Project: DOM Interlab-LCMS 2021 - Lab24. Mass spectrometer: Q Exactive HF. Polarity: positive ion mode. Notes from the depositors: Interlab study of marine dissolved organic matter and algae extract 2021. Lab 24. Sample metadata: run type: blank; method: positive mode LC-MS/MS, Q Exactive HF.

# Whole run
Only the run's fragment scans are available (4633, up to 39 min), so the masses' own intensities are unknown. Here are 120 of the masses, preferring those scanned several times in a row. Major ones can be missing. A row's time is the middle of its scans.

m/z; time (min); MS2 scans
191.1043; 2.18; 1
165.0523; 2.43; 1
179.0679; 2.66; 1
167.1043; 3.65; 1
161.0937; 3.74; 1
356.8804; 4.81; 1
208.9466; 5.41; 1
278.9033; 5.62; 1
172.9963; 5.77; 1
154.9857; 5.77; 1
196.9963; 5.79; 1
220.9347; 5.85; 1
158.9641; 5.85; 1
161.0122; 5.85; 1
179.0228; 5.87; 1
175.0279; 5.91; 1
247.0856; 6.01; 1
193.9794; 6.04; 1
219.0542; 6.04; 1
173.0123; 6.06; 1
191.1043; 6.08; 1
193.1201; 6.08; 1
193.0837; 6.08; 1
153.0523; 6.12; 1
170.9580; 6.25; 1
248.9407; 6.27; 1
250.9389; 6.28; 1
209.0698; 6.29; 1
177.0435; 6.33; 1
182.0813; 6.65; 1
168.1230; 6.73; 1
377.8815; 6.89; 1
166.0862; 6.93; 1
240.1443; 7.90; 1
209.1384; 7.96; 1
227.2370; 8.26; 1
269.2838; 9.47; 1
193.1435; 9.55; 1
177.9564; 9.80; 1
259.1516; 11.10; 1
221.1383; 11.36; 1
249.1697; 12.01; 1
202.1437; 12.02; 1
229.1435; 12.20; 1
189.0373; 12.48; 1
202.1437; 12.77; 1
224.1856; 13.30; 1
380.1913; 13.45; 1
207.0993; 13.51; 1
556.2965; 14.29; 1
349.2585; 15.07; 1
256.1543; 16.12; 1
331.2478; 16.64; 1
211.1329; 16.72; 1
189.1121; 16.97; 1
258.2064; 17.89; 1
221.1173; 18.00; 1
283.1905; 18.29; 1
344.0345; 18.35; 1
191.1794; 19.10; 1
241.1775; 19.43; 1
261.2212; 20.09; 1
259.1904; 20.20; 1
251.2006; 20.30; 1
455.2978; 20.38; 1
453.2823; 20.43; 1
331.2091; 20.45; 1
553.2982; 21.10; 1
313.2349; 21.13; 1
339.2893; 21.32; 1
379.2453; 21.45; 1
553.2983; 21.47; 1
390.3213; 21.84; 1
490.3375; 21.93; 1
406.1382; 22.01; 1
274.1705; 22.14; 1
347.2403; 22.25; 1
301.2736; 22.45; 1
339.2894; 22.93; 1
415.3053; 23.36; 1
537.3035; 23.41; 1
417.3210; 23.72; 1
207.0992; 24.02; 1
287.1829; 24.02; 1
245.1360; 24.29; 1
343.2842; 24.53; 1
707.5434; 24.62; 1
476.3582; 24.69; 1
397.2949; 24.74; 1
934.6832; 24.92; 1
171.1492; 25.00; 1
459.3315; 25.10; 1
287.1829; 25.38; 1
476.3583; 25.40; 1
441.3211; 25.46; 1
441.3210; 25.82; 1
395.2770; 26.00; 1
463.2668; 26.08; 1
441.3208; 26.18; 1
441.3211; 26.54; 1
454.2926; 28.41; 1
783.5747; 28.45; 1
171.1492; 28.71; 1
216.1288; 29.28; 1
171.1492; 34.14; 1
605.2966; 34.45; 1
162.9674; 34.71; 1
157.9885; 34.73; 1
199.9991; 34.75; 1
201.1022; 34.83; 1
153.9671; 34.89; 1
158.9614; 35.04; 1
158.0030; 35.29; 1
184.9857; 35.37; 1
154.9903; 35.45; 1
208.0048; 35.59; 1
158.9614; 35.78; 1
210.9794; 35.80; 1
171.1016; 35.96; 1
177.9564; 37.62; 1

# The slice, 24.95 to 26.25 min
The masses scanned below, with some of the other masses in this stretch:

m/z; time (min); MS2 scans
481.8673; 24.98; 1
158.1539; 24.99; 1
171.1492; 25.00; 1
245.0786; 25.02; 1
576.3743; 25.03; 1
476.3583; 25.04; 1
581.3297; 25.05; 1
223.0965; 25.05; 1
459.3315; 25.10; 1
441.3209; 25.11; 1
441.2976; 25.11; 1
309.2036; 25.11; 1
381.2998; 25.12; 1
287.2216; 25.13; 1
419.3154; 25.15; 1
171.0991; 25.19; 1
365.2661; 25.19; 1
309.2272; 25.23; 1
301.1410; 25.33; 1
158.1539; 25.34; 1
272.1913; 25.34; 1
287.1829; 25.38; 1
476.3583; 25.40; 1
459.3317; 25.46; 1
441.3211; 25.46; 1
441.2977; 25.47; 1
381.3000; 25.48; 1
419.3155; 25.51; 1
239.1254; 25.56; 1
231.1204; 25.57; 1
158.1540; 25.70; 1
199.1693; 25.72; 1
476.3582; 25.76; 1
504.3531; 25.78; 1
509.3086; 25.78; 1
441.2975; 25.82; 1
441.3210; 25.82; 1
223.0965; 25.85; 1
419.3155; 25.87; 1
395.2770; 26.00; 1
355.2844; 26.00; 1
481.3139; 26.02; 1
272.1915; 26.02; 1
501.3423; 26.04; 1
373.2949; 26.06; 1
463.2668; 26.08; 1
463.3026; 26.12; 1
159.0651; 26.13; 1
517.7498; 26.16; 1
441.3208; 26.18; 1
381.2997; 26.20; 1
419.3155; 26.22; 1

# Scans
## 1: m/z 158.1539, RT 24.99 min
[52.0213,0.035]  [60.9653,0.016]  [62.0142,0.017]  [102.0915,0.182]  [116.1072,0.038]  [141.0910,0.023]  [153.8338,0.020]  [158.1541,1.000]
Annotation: Likely formula C9H19NO ([M+H]+, ion C9H20NO+). Estimated probability 0.96.
Annotated peaks: 158.1541: C9H20NO+ precursor; 116.1072: C6H14NO+ (loss of C3H6); 102.0915: C5H12NO+ (loss of C4H8)

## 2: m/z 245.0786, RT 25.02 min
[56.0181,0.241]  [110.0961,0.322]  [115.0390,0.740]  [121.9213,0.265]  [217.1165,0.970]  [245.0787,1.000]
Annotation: Composition C12H14NaO4+; not identified further. This ion alone may not settle the call.

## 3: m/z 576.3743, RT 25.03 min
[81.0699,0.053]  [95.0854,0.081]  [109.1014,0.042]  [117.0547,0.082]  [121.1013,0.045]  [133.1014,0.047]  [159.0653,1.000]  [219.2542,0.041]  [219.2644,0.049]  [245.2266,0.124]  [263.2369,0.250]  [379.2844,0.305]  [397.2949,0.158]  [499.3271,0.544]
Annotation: [M+NH4]+ of C29H50O10; a weak lead is 2,3-diacetyloxypropyl 9,10-diacetyloxyoctadecanoate, CCCCCCCCC(OC(C)=O)C(CCCCCCCC(=O)OCC(COC(C)=O)OC(C)=O)OC(C)=O or something close to it. Estimated probability 0.52.
Chance of each structure for C29H50O10 [M+NH4]+: 30% 2,3-diacetyloxypropyl 9,10-diacetyloxyoctadecanoate, CCCCCCCCC(OC(C)=O)C(CCCCCCCC(=O)OCC(COC(C)=O)OC(C)=O)OC(C)=O; 6% 1,3-diacetyloxypropan-2-yl 9,10-diacetyloxyoctadecanoate, CCCCCCCCC(OC(C)=O)C(CCCCCCCC(=O)OC(COC(C)=O)COC(C)=O)OC(C)=O; 64% other
Annotated peaks: 499.3271: C27H47O8+ (loss of C2H7NO2); 397.2949: C23H41O5+; 379.2844: C23H39O4+; 263.2369: C18H31O+; 245.2266: C18H29+; 159.0653: C7H11O4+; 133.1014: C10H13+; 121.1013: C9H13+; 117.0547: C5H9O3+; 109.1014: C8H13+; 95.0854: C7H11+; 81.0699: C6H9+

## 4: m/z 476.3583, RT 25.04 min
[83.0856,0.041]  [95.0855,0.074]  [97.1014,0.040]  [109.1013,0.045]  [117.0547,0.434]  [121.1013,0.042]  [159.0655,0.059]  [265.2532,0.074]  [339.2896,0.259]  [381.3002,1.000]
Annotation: Likely formula C25H46O7 ([M+NH4]+, ion C25H50NO7+). Estimated probability 0.99.
Chance of each structure for C25H46O7 [M+NH4]+: 9% CCCCCCCCCCCCCCCC(CC(=O)OC(CO)COC(C)=O)OC(C)=O; 91% other
Annotated peaks: 381.3002: C23H41O4+; 339.2896: C21H39O3+; 265.2532: C18H33O+; 159.0655: C7H11O4+; 121.1013: C9H13+; 117.0547: C5H9O3+; 109.1013: C8H13+; 97.1014: C7H13+; 95.0855: C7H11+; 83.0856: C6H11+

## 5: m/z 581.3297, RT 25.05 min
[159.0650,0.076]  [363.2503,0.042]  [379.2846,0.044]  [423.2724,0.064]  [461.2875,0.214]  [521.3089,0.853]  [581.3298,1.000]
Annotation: Elutes with scan 3, and together they fit one molecule, C29H50O10, as [M+NH4]+ there and [M+Na]+ here. The ion is then C29H50NaO10+.
Annotated peaks: 581.3298: C29H50NaO10+ precursor; 521.3089: C27H46NaO8+ (loss of C2H4O2); 461.2875: C25H42NaO6+; 423.2724: C22H40NaO6+; 379.2846: C23H39O4+; 363.2503: C20H36NaO4+; 159.0650: C7H11O4+

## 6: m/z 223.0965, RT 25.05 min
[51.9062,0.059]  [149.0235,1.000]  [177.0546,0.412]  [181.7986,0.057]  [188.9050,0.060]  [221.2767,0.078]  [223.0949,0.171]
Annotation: [M+H]+ of C12H14O4; best candidate, uncertain: Diethyl phthalate, CCOC(=O)c1ccccc1C(=O)OCC. Estimated probability 0.61.
Chance of each structure for C12H14O4 [M+H]+: 61% Diethyl phthalate, CCOC(=O)c1ccccc1C(=O)OCC; 39% other
Annotated peaks: 223.0949: C12H15O4+ precursor; 177.0546: C10H9O3+ (loss of C2H6O); 149.0235: C8H5O3+ (loss of C4H10O)

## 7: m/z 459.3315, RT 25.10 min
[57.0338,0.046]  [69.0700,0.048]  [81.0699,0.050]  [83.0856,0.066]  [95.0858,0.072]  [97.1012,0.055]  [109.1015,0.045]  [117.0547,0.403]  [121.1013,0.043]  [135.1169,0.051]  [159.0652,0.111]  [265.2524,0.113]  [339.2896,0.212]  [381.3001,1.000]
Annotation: Comes out with scan 4, and the two masses fit one molecule, C25H46O7, as [M+NH4]+ there and [M+H]+ here. So this ion is probably C25H47O7+.
Chance of each structure for C25H46O7 [M+H]+: 9% CCCCCCCCCCCCCCCC(CC(=O)OC(CO)COC(C)=O)OC(C)=O; 91% other
Annotated peaks: 381.3001: C23H41O4+ (loss of C2H6O3); 339.2896: C21H39O3+; 265.2524: C18H33O+; 159.0652: C7H11O4+; 135.1169: C10H15+; 121.1013: C9H13+; 117.0547: C5H9O3+; 109.1015: C8H13+; 97.1012: C7H13+; 95.0858: C7H11+; 83.0856: C6H11+; 81.0699: C6H9+; 69.0700: C5H9+; 57.0338: C3H5O+

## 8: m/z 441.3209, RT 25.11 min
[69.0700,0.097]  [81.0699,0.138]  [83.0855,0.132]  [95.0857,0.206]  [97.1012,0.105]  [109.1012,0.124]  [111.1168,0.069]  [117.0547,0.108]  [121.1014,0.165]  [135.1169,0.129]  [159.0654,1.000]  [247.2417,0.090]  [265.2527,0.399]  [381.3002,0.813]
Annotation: Elutes with scan 4, and the two masses fit one molecule, C25H46O7, as [M+NH4]+ there and [M+H-H2O]+ here. That would make the ion C25H45O6+.
Annotated peaks: 381.3002: C23H41O4+ (loss of C2H4O2); 265.2527: C18H33O+; 247.2417: C18H31+; 159.0654: C7H11O4+; 135.1169: C10H15+; 121.1014: C9H13+; 117.0547: C5H9O3+; 111.1168: C8H15+; 109.1012: C8H13+; 97.1012: C7H13+; 95.0857: C7H11+; 83.0855: C6H11+; 81.0699: C6H9+; 69.0700: C5H9+

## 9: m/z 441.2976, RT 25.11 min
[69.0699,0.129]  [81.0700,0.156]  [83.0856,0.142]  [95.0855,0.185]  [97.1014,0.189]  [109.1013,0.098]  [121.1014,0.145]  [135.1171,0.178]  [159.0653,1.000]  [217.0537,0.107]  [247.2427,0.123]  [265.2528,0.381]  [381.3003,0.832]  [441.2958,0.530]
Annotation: [M+Na]+ of C26H42O4; a weak lead is Diisononyl phthalate, CC(C)CCCCCCOC(=O)c1ccccc1C(=O)OCCCCCCC(C)C or something close to it. Estimated probability 0.54. Likely class: Benzene and substituted derivatives. This ion alone may not settle the call.
Annotated peaks: 441.2958: C26H42NaO4+ precursor; 381.3003: C23H41O4+ (loss of C3HNa); 265.2528: C18H33O+; 247.2427: C18H31+; 159.0653: C7H11O4+; 135.1171: C10H15+; 121.1014: C9H13+; 109.1013: C8H13+; 97.1014: C7H13+; 95.0855: C7H11+; 83.0856: C6H11+; 81.0700: C6H9+; 69.0699: C5H9+

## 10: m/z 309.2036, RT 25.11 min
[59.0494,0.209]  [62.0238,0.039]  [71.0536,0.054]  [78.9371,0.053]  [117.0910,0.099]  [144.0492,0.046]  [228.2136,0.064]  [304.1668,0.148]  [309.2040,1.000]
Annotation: Composition C16H30NaO4+; not identified further. This ion alone may not settle the call.

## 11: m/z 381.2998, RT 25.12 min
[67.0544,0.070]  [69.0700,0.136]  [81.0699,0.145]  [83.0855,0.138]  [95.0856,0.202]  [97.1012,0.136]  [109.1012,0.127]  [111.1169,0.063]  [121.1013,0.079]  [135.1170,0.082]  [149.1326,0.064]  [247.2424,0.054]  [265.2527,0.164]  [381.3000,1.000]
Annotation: Composition C23H41O4+; not identified further. Estimated probability 1.00. Likely class: Glycerolipids.
Annotated peaks: 381.3000: C23H41O4+ precursor; 265.2527: C18H33O+; 247.2424: C18H31+; 149.1326: C11H17+; 135.1170: C10H15+; 121.1013: C9H13+; 111.1169: C8H15+; 109.1012: C8H13+; 97.1012: C7H13+; 95.0856: C7H11+; 83.0855: C6H11+; 81.0699: C6H9+; 69.0700: C5H9+; 67.0544: C5H7+

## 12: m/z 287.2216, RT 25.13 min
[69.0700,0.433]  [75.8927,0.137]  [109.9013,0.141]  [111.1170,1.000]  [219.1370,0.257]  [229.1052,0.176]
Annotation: [M+H]+ of C16H30O4; best candidate, uncertain: 2,2,4-Trimethyl-1,3-pentadienol diisobutyrate, CC(C)C(=O)OCC(C)(C)C(OC(=O)C(C)C)C(C)C. Estimated probability 0.65. Likely class: Carboxylic acids and derivatives.
Chance of each structure for C16H30O4 [M+H]+: 65% 2,2,4-Trimethyl-1,3-pentadienol diisobutyrate, CC(C)C(=O)OCC(C)(C)C(OC(=O)C(C)C)C(C)C; 35% other
Annotated peaks: 111.1170: C8H15+; 69.0700: C5H9+

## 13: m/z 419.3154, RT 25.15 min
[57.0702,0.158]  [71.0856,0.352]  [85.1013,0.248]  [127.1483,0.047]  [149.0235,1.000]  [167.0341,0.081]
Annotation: Candidate ion formulas, none certain: C26H43O4+, score 0.88. If C26H43O4+: fragments: 167.0341 C8H7O4+, 149.0235 C8H5O3+, 127.1483 C9H19+, 85.1013 C6H13+, 71.0856 C5H11+, 57.0702 C4H9+. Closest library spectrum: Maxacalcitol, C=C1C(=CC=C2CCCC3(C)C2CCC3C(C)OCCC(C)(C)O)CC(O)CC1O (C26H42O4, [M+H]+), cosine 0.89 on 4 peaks; too weak to name it. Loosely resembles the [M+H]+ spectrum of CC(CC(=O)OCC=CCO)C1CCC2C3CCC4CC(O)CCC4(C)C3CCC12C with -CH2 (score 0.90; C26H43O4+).

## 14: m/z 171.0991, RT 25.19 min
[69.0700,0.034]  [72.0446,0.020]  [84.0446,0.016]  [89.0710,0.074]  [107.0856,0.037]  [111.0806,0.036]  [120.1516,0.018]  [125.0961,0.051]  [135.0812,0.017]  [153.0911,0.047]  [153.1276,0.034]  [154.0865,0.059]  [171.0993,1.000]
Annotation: Unknown.

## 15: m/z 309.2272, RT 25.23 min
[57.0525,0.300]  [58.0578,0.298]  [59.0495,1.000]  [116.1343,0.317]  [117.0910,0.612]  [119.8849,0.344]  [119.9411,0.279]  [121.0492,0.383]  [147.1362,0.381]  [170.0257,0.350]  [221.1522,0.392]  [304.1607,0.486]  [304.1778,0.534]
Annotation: [M+H]+ of C15H32O6; a weak lead is PPG (5), CC(O)COC(C)COC(C)COC(C)COC(C)CO or something close to it.

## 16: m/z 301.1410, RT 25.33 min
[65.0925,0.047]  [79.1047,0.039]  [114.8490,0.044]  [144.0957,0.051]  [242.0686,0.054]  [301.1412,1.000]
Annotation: Composition C16H22NaO4+; not identified further. This ion alone may not settle the call.

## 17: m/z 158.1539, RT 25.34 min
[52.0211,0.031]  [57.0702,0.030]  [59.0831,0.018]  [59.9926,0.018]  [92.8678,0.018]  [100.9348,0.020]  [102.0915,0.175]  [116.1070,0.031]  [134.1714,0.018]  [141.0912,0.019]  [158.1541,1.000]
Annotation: Likely formula C9H19NO ([M+H]+, ion C9H20NO+). This scan alone may not settle the call. Estimated probability 0.86.
Chance of each structure for C9H19NO [M+H]+: 24% N,N-dibutylformamide, CCCCN(C=O)CCCC; 3% N-butyl-N-(2-methylpropyl)formamide, CCCCN(C=O)CC(C)C; 73% other
Annotated peaks: 158.1541: C9H20NO+ precursor; 116.1070: C6H14NO+ (loss of C3H6); 102.0915: C5H12NO+ (loss of C4H8); 57.0702: C4H9+

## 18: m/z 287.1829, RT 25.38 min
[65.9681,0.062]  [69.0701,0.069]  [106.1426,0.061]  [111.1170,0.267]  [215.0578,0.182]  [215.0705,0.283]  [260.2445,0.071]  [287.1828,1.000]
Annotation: By mass alone: 111.1170 C8H15+, 69.0701 C5H9+.

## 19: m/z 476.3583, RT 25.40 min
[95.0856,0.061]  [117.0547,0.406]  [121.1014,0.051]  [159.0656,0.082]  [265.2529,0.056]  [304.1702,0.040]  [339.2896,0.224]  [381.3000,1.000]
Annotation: Likely formula C25H46O7 ([M+NH4]+, ion C25H50NO7+). Estimated probability 0.99.
Chance of each structure for C25H46O7 [M+NH4]+: 9% CCCCCCCCCCCCCCCC(CC(=O)OC(CO)COC(C)=O)OC(C)=O; 91% other
Annotated peaks: 381.3000: C23H41O4+; 339.2896: C21H39O3+; 265.2529: C18H33O+; 159.0656: C7H11O4+; 121.1014: C9H13+; 117.0547: C5H9O3+; 95.0856: C7H11+

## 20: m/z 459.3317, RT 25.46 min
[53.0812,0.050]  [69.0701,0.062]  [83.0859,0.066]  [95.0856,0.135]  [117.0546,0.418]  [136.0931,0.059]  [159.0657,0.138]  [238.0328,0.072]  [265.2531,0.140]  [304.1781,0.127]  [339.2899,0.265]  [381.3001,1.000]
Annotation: Elutes with scan 19, and together they fit one molecule, C25H46O7, as [M+NH4]+ there and [M+H]+ here. The ion is then C25H47O7+.
Chance of each structure for C25H46O7 [M+H]+: 9% CCCCCCCCCCCCCCCC(CC(=O)OC(CO)COC(C)=O)OC(C)=O; 91% other
Annotated peaks: 381.3001: C23H41O4+ (loss of C2H6O3); 339.2899: C21H39O3+; 265.2531: C18H33O+; 159.0657: C7H11O4+; 117.0546: C5H9O3+; 95.0856: C7H11+; 83.0859: C6H11+; 69.0701: C5H9+

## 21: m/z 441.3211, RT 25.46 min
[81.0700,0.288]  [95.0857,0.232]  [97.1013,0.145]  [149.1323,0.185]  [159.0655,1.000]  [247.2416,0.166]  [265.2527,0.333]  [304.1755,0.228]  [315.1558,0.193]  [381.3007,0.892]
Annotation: Comes out with scan 19, and together they fit one molecule, C25H46O7, as [M+NH4]+ there and [M+H-H2O]+ here. The ion is then C25H45O6+.
Annotated peaks: 381.3007: C23H41O4+ (loss of C2H4O2); 265.2527: C18H33O+; 247.2416: C18H31+; 159.0655: C7H11O4+; 149.1323: C11H17+; 97.1013: C7H13+; 95.0857: C7H11+; 81.0700: C6H9+

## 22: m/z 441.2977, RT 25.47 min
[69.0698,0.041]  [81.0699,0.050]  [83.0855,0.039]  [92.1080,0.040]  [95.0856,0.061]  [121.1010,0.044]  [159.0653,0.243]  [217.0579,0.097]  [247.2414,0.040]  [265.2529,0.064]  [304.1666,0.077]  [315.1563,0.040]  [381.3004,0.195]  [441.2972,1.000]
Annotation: [M+Na]+ of C26H42O4; a weak lead is Diisononyl phthalate, CC(C)CCCCCCOC(=O)c1ccccc1C(=O)OCCCCCCC(C)C or something close to it. Estimated probability 0.54. Likely class: Benzene and substituted derivatives. This ion alone may not settle the call.
Annotated peaks: 441.2972: C26H42NaO4+ precursor; 381.3004: C23H41O4+ (loss of C3HNa); 315.1563: C17H24NaO4+; 265.2529: C18H33O+; 247.2414: C18H31+; 159.0653: C7H11O4+; 121.1010: C9H13+; 95.0856: C7H11+; 83.0855: C6H11+; 81.0699: C6H9+; 69.0698: C5H9+

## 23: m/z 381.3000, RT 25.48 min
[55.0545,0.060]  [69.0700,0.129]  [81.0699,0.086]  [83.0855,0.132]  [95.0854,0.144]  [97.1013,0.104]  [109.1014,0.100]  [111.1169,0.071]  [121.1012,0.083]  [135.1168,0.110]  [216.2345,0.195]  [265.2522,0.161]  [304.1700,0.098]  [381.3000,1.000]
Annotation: Composition C23H41O4+; not identified further. Estimated probability 0.99.
Annotated peaks: 381.3000: C23H41O4+ precursor; 265.2522: C18H33O+; 135.1168: C10H15+; 121.1012: C9H13+; 111.1169: C8H15+; 109.1014: C8H13+; 97.1013: C7H13+; 95.0854: C7H11+; 83.0855: C6H11+; 81.0699: C6H9+; 69.0700: C5H9+; 55.0545: C4H7+

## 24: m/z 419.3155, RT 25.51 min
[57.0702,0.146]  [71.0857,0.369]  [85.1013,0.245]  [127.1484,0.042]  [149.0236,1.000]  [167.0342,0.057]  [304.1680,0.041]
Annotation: The ion is best explained as C26H43O4+.
Annotated peaks: 167.0342: C8H7O4+; 149.0236: C8H5O3+; 127.1484: C9H19+; 85.1013: C6H13+; 71.0857: C5H11+; 57.0702: C4H9+

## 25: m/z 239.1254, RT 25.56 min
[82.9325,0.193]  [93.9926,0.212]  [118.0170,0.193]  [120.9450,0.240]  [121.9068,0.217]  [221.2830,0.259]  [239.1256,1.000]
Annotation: Composition C11H20NaO4+; not identified further. This ion alone may not settle the call.

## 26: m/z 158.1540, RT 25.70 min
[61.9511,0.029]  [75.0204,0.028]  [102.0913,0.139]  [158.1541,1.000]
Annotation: Likely formula C9H19NO ([M+H]+, ion C9H20NO+). Estimated probability 0.93.
Annotated peaks: 158.1541: C9H20NO+ precursor; 102.0913: C5H12NO+ (loss of C4H8)

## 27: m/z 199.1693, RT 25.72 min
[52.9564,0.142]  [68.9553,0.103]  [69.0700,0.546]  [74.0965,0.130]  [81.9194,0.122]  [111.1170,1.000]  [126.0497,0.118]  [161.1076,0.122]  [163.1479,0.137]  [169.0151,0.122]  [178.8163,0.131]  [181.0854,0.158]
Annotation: Likely formula C12H22O2 ([M+H]+, ion C12H23O2+). Estimated probability 0.88.
Chance of each structure for C12H22O2 [M+H]+: 16% 1-Octen-3-yl butyrate, C=CC(CCCCC)OC(=O)CCC; 84% other
Annotated peaks: 163.1479: C12H19+ (loss of 2 H2O); 111.1170: C8H15+ (loss of C4H8O2); 69.0700: C5H9+

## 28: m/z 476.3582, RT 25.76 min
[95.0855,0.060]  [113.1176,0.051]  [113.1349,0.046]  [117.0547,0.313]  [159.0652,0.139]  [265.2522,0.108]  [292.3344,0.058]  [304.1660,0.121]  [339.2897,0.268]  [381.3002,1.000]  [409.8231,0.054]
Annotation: Likely formula C25H46O7 ([M+NH4]+, ion C25H50NO7+). Estimated probability 0.97.
Chance of each structure for C25H46O7 [M+NH4]+: 9% CCCCCCCCCCCCCCCC(CC(=O)OC(CO)COC(C)=O)OC(C)=O; 91% other
Annotated peaks: 381.3002: C23H41O4+; 339.2897: C21H39O3+; 265.2522: C18H33O+; 159.0652: C7H11O4+; 117.0547: C5H9O3+; 95.0855: C7H11+

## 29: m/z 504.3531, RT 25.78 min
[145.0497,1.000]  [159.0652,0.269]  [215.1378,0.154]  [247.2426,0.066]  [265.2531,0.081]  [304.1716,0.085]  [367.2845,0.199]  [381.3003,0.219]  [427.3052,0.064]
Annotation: Likely formula C26H46O8 ([M+NH4]+, ion C26H50NO8+). This scan alone may not settle the call. Estimated probability 0.82.
Annotated peaks: 427.3052: C24H43O6+ (loss of C2H7NO2); 381.3003: C23H41O4+; 367.2845: C22H39O4+; 265.2531: C18H33O+; 247.2426: C18H31+; 159.0652: C7H11O4+; 145.0497: C6H9O4+

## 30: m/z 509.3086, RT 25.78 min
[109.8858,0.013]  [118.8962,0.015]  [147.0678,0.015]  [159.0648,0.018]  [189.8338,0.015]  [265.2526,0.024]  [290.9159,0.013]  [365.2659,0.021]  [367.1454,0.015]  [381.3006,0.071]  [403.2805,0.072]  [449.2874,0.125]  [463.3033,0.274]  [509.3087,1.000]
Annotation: Elutes with scan 29, and the two masses fit one molecule, C26H46O8, as [M+NH4]+ there and [M+Na]+ here. The ion is then C26H46NaO8+.
Annotated peaks: 509.3087: C26H46NaO8+ precursor; 463.3033: C25H44NaO6+ (loss of CH2O2); 449.2874: C24H42NaO6+ (loss of C2H4O2); 381.3006: C23H41O4+; 365.2659: C20H38NaO4+; 265.2526: C18H33O+; 159.0648: C7H11O4+

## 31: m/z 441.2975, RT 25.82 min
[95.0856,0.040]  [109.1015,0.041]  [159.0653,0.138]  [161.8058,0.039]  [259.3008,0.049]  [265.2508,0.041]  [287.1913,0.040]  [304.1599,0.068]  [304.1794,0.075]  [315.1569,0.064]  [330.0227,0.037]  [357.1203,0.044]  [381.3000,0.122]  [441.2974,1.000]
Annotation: [M+Na]+ of C26H42O4; a weak lead is Diisononyl phthalate, CC(C)CCCCCCOC(=O)c1ccccc1C(=O)OCCCCCCC(C)C or something close to it. Estimated probability 0.54. Likely class: Benzene and substituted derivatives. This ion alone may not settle the call.
Annotated peaks: 441.2974: C26H42NaO4+ precursor; 381.3000: C23H41O4+ (loss of C3HNa); 315.1569: C17H24NaO4+; 265.2508: C16H34NaO+; 159.0653: C7H11O4+; 109.1015: C8H13+; 95.0856: C7H11+

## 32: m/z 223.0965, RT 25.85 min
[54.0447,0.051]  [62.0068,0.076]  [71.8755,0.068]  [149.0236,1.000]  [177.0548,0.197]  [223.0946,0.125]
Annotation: Likely formula C12H14O4 ([M+H]+, ion C12H15O4+). Estimated probability 0.91.
Chance of each structure for C12H14O4 [M+H]+: 49% Diethyl phthalate, CCOC(=O)c1ccccc1C(=O)OCC; 3% Monobutyl phthalate, CCCCOC(=O)c1ccccc1C(=O)O; 48% other
Annotated peaks: 223.0946: C12H15O4+ precursor; 177.0548: C10H9O3+ (loss of C2H6O); 149.0236: C8H5O3+ (loss of C4H10O)

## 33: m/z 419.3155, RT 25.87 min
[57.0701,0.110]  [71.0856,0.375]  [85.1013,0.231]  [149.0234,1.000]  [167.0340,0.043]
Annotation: Precursor ion composition C26H43O4+; no structure assigned.
Annotated peaks: 167.0340: C8H7O4+; 149.0234: C8H5O3+; 85.1013: C6H13+; 71.0856: C5H11+; 57.0701: C4H9+

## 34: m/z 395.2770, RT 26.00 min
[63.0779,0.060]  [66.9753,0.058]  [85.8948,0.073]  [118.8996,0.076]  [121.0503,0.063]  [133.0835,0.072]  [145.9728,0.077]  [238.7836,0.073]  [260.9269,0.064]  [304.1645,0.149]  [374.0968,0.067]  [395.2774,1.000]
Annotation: Tentative composition C21H40NaO5+. This ion alone may not settle the call.

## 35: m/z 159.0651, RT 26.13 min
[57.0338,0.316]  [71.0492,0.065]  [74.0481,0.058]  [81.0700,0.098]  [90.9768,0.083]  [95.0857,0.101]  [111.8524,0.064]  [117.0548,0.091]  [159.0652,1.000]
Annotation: Composition C7H11O4+; not identified further. Estimated probability 1.00.
Chance of each structure: 6% [(E)-3-acetyloxyprop-2-enyl] acetate, CC(=O)OC=CCOC(C)=O as [M+H]+; 4% Glyceryl diacetate, CC(=O)OCC(CO)OC(C)=O as [M+H-H2O]+; 3% 2-acetyloxyprop-1-enyl acetate, CC(=O)OC=C(C)OC(C)=O as [M+H]+; 87% other
Annotated peaks: 159.0652: C7H11O4+ precursor; 117.0548: C5H9O3+ (loss of C2H2O); 81.0700: C6H9+ (loss of CH2O4); 71.0492: C4H7O+ (loss of C3H4O3); 57.0338: C3H5O+

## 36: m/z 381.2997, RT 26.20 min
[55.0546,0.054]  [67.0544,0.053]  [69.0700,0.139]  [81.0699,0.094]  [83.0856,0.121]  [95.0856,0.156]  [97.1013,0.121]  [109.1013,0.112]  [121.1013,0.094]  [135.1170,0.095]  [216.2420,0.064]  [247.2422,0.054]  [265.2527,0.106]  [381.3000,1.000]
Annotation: Composition C23H41O4+; not identified further. Estimated probability 1.00. Likely class: Glycerolipids.
Annotated peaks: 381.3000: C23H41O4+ precursor; 265.2527: C18H33O+; 247.2422: C18H31+; 135.1170: C10H15+; 121.1013: C9H13+; 109.1013: C8H13+; 97.1013: C7H13+; 95.0856: C7H11+; 83.0856: C6H11+; 81.0699: C6H9+; 69.0700: C5H9+; 67.0544: C5H7+; 55.0546: C4H7+

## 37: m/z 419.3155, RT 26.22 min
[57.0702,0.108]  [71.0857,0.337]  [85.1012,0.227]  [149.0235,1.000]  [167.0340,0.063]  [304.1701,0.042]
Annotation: The ion is best explained as C26H43O4+.
Annotated peaks: 167.0340: C8H7O4+; 149.0235: C8H5O3+; 85.1012: C6H13+; 71.0857: C5H11+; 57.0702: C4H9+

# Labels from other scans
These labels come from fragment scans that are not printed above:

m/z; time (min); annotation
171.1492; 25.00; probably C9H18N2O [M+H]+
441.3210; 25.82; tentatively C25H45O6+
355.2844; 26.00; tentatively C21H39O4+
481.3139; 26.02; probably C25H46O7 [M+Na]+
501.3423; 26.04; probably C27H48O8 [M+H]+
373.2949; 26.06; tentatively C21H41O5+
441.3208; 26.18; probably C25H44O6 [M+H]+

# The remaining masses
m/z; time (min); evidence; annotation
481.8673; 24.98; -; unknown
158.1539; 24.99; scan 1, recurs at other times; probably C9H19NO [M+H]+ (perhaps background, or a peak's tail)
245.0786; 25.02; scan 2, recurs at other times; probably C12H14NaO4+ (perhaps background, or a peak's tail)
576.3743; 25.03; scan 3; tentatively 2,3-diacetyloxypropyl 9,10-diacetyloxyoctadecanoate or an isomer, C29H50O10 [M+NH4]+
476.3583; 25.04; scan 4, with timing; probably [M+NH4]+ of the molecule that gives 459.3315 (C25H46O7)
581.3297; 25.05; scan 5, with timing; probably [M+Na]+ of the molecule that gives 576.3743 (C29H50O10)
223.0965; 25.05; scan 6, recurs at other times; tentatively Diethyl phthalate, C12H14O4 [M+H]+, usually a lab contaminant (perhaps background, or a peak's tail)
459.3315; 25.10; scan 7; probably C25H46O7 [M+H]+
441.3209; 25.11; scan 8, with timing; probably [M+H-H2O]+ of the molecule that gives 459.3315 (C25H46O7)
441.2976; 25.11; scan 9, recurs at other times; tentatively Diisononyl phthalate or an isomer, C26H42O4 [M+Na]+, usually a lab contaminant (perhaps background, or a peak's tail)
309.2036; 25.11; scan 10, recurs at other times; probably C16H30NaO4+ (perhaps background, or a peak's tail)
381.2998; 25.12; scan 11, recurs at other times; C23H41O4+ (perhaps background, or a peak's tail)
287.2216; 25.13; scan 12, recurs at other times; tentatively 2,2,4-Trimethyl-1,3-pentadienol diisobutyrate, C16H30O4 [M+H]+, usually a lab contaminant (perhaps background, or a peak's tail)
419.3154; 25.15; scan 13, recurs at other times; unknown (perhaps background, or a peak's tail)
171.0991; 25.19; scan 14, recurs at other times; unknown (perhaps background, or a peak's tail)
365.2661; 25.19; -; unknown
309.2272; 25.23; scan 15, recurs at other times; tentatively PPG (5) or an isomer, C15H32O6 [M+H]+, usually a lab contaminant (perhaps background, or a peak's tail)
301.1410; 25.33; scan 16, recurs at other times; probably C16H22NaO4+ (perhaps background, or a peak's tail)
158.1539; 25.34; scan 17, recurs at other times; probably C9H19NO [M+H]+ (perhaps background, or a peak's tail)
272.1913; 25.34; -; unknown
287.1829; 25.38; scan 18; unknown
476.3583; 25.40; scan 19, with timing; probably [M+NH4]+ of the molecule that gives 459.3317 (C25H46O7)
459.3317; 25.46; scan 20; probably C25H46O7 [M+H]+
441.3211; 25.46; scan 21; tentatively C25H45O6+
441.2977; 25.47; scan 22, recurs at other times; tentatively Diisononyl phthalate or an isomer, C26H42O4 [M+Na]+, usually a lab contaminant (perhaps background, or a peak's tail)
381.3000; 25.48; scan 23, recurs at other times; C23H41O4+ (perhaps background, or a peak's tail)
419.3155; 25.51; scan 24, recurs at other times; C26H43O4+ (perhaps background, or a peak's tail)
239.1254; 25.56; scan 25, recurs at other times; probably C11H20NaO4+ (perhaps background, or a peak's tail)
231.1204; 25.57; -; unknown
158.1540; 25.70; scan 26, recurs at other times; probably C9H19NO [M+H]+ (perhaps background, or a peak's tail)
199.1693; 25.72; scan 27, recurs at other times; probably C12H22O2 [M+H]+ (perhaps background, or a peak's tail)
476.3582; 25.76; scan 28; probably C25H46O7 [M+NH4]+
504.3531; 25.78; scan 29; probably C26H46O8 [M+NH4]+
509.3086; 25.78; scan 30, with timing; probably [M+Na]+ of the molecule that gives 504.3531 (C26H46O8)
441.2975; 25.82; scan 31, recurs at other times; tentatively Diisononyl phthalate or an isomer, C26H42O4 [M+Na]+, usually a lab contaminant (perhaps background, or a peak's tail)
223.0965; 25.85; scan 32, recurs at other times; probably C12H14O4 [M+H]+ (perhaps background, or a peak's tail)
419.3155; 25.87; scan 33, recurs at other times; C26H43O4+ (perhaps background, or a peak's tail)
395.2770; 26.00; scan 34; tentatively C21H40NaO5+
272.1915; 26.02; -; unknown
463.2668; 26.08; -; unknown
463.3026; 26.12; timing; probably [M+Na]+ of the molecule that gives 441.3208 (C25H44O6)
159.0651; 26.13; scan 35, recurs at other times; C7H11O4+ (perhaps background, or a peak's tail)
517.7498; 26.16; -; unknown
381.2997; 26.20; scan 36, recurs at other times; C23H41O4+ (perhaps background, or a peak's tail)
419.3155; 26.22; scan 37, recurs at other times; C26H43O4+ (perhaps background, or a peak's tail)

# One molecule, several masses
- At 25.03 min, 2 masses probably come from one molecule, tentatively 2,3-diacetyloxypropyl 9,10-diacetyloxyoctadecanoate or an isomer (C29H50O10): 576.3743 [M+NH4]+ and 581.3297 [M+Na]+.
- At 25.10 min, 3 masses probably come from one molecule, C25H46O7: 459.3315 [M+H]+, 476.3583 [M+NH4]+ and 441.3209 [M+H-H2O]+.
- At 25.46 min, 2 masses probably come from one molecule, C25H46O7: 459.3317 [M+H]+ and 476.3583 [M+NH4]+.
- At 25.78 min, 2 masses probably come from one molecule, C26H46O8: 504.3531 [M+NH4]+ and 509.3086 [M+Na]+.
- At 26.18 min, 2 masses probably come from one molecule, C25H44O6: 441.3208 [M+H]+ and 463.3026 [M+Na]+.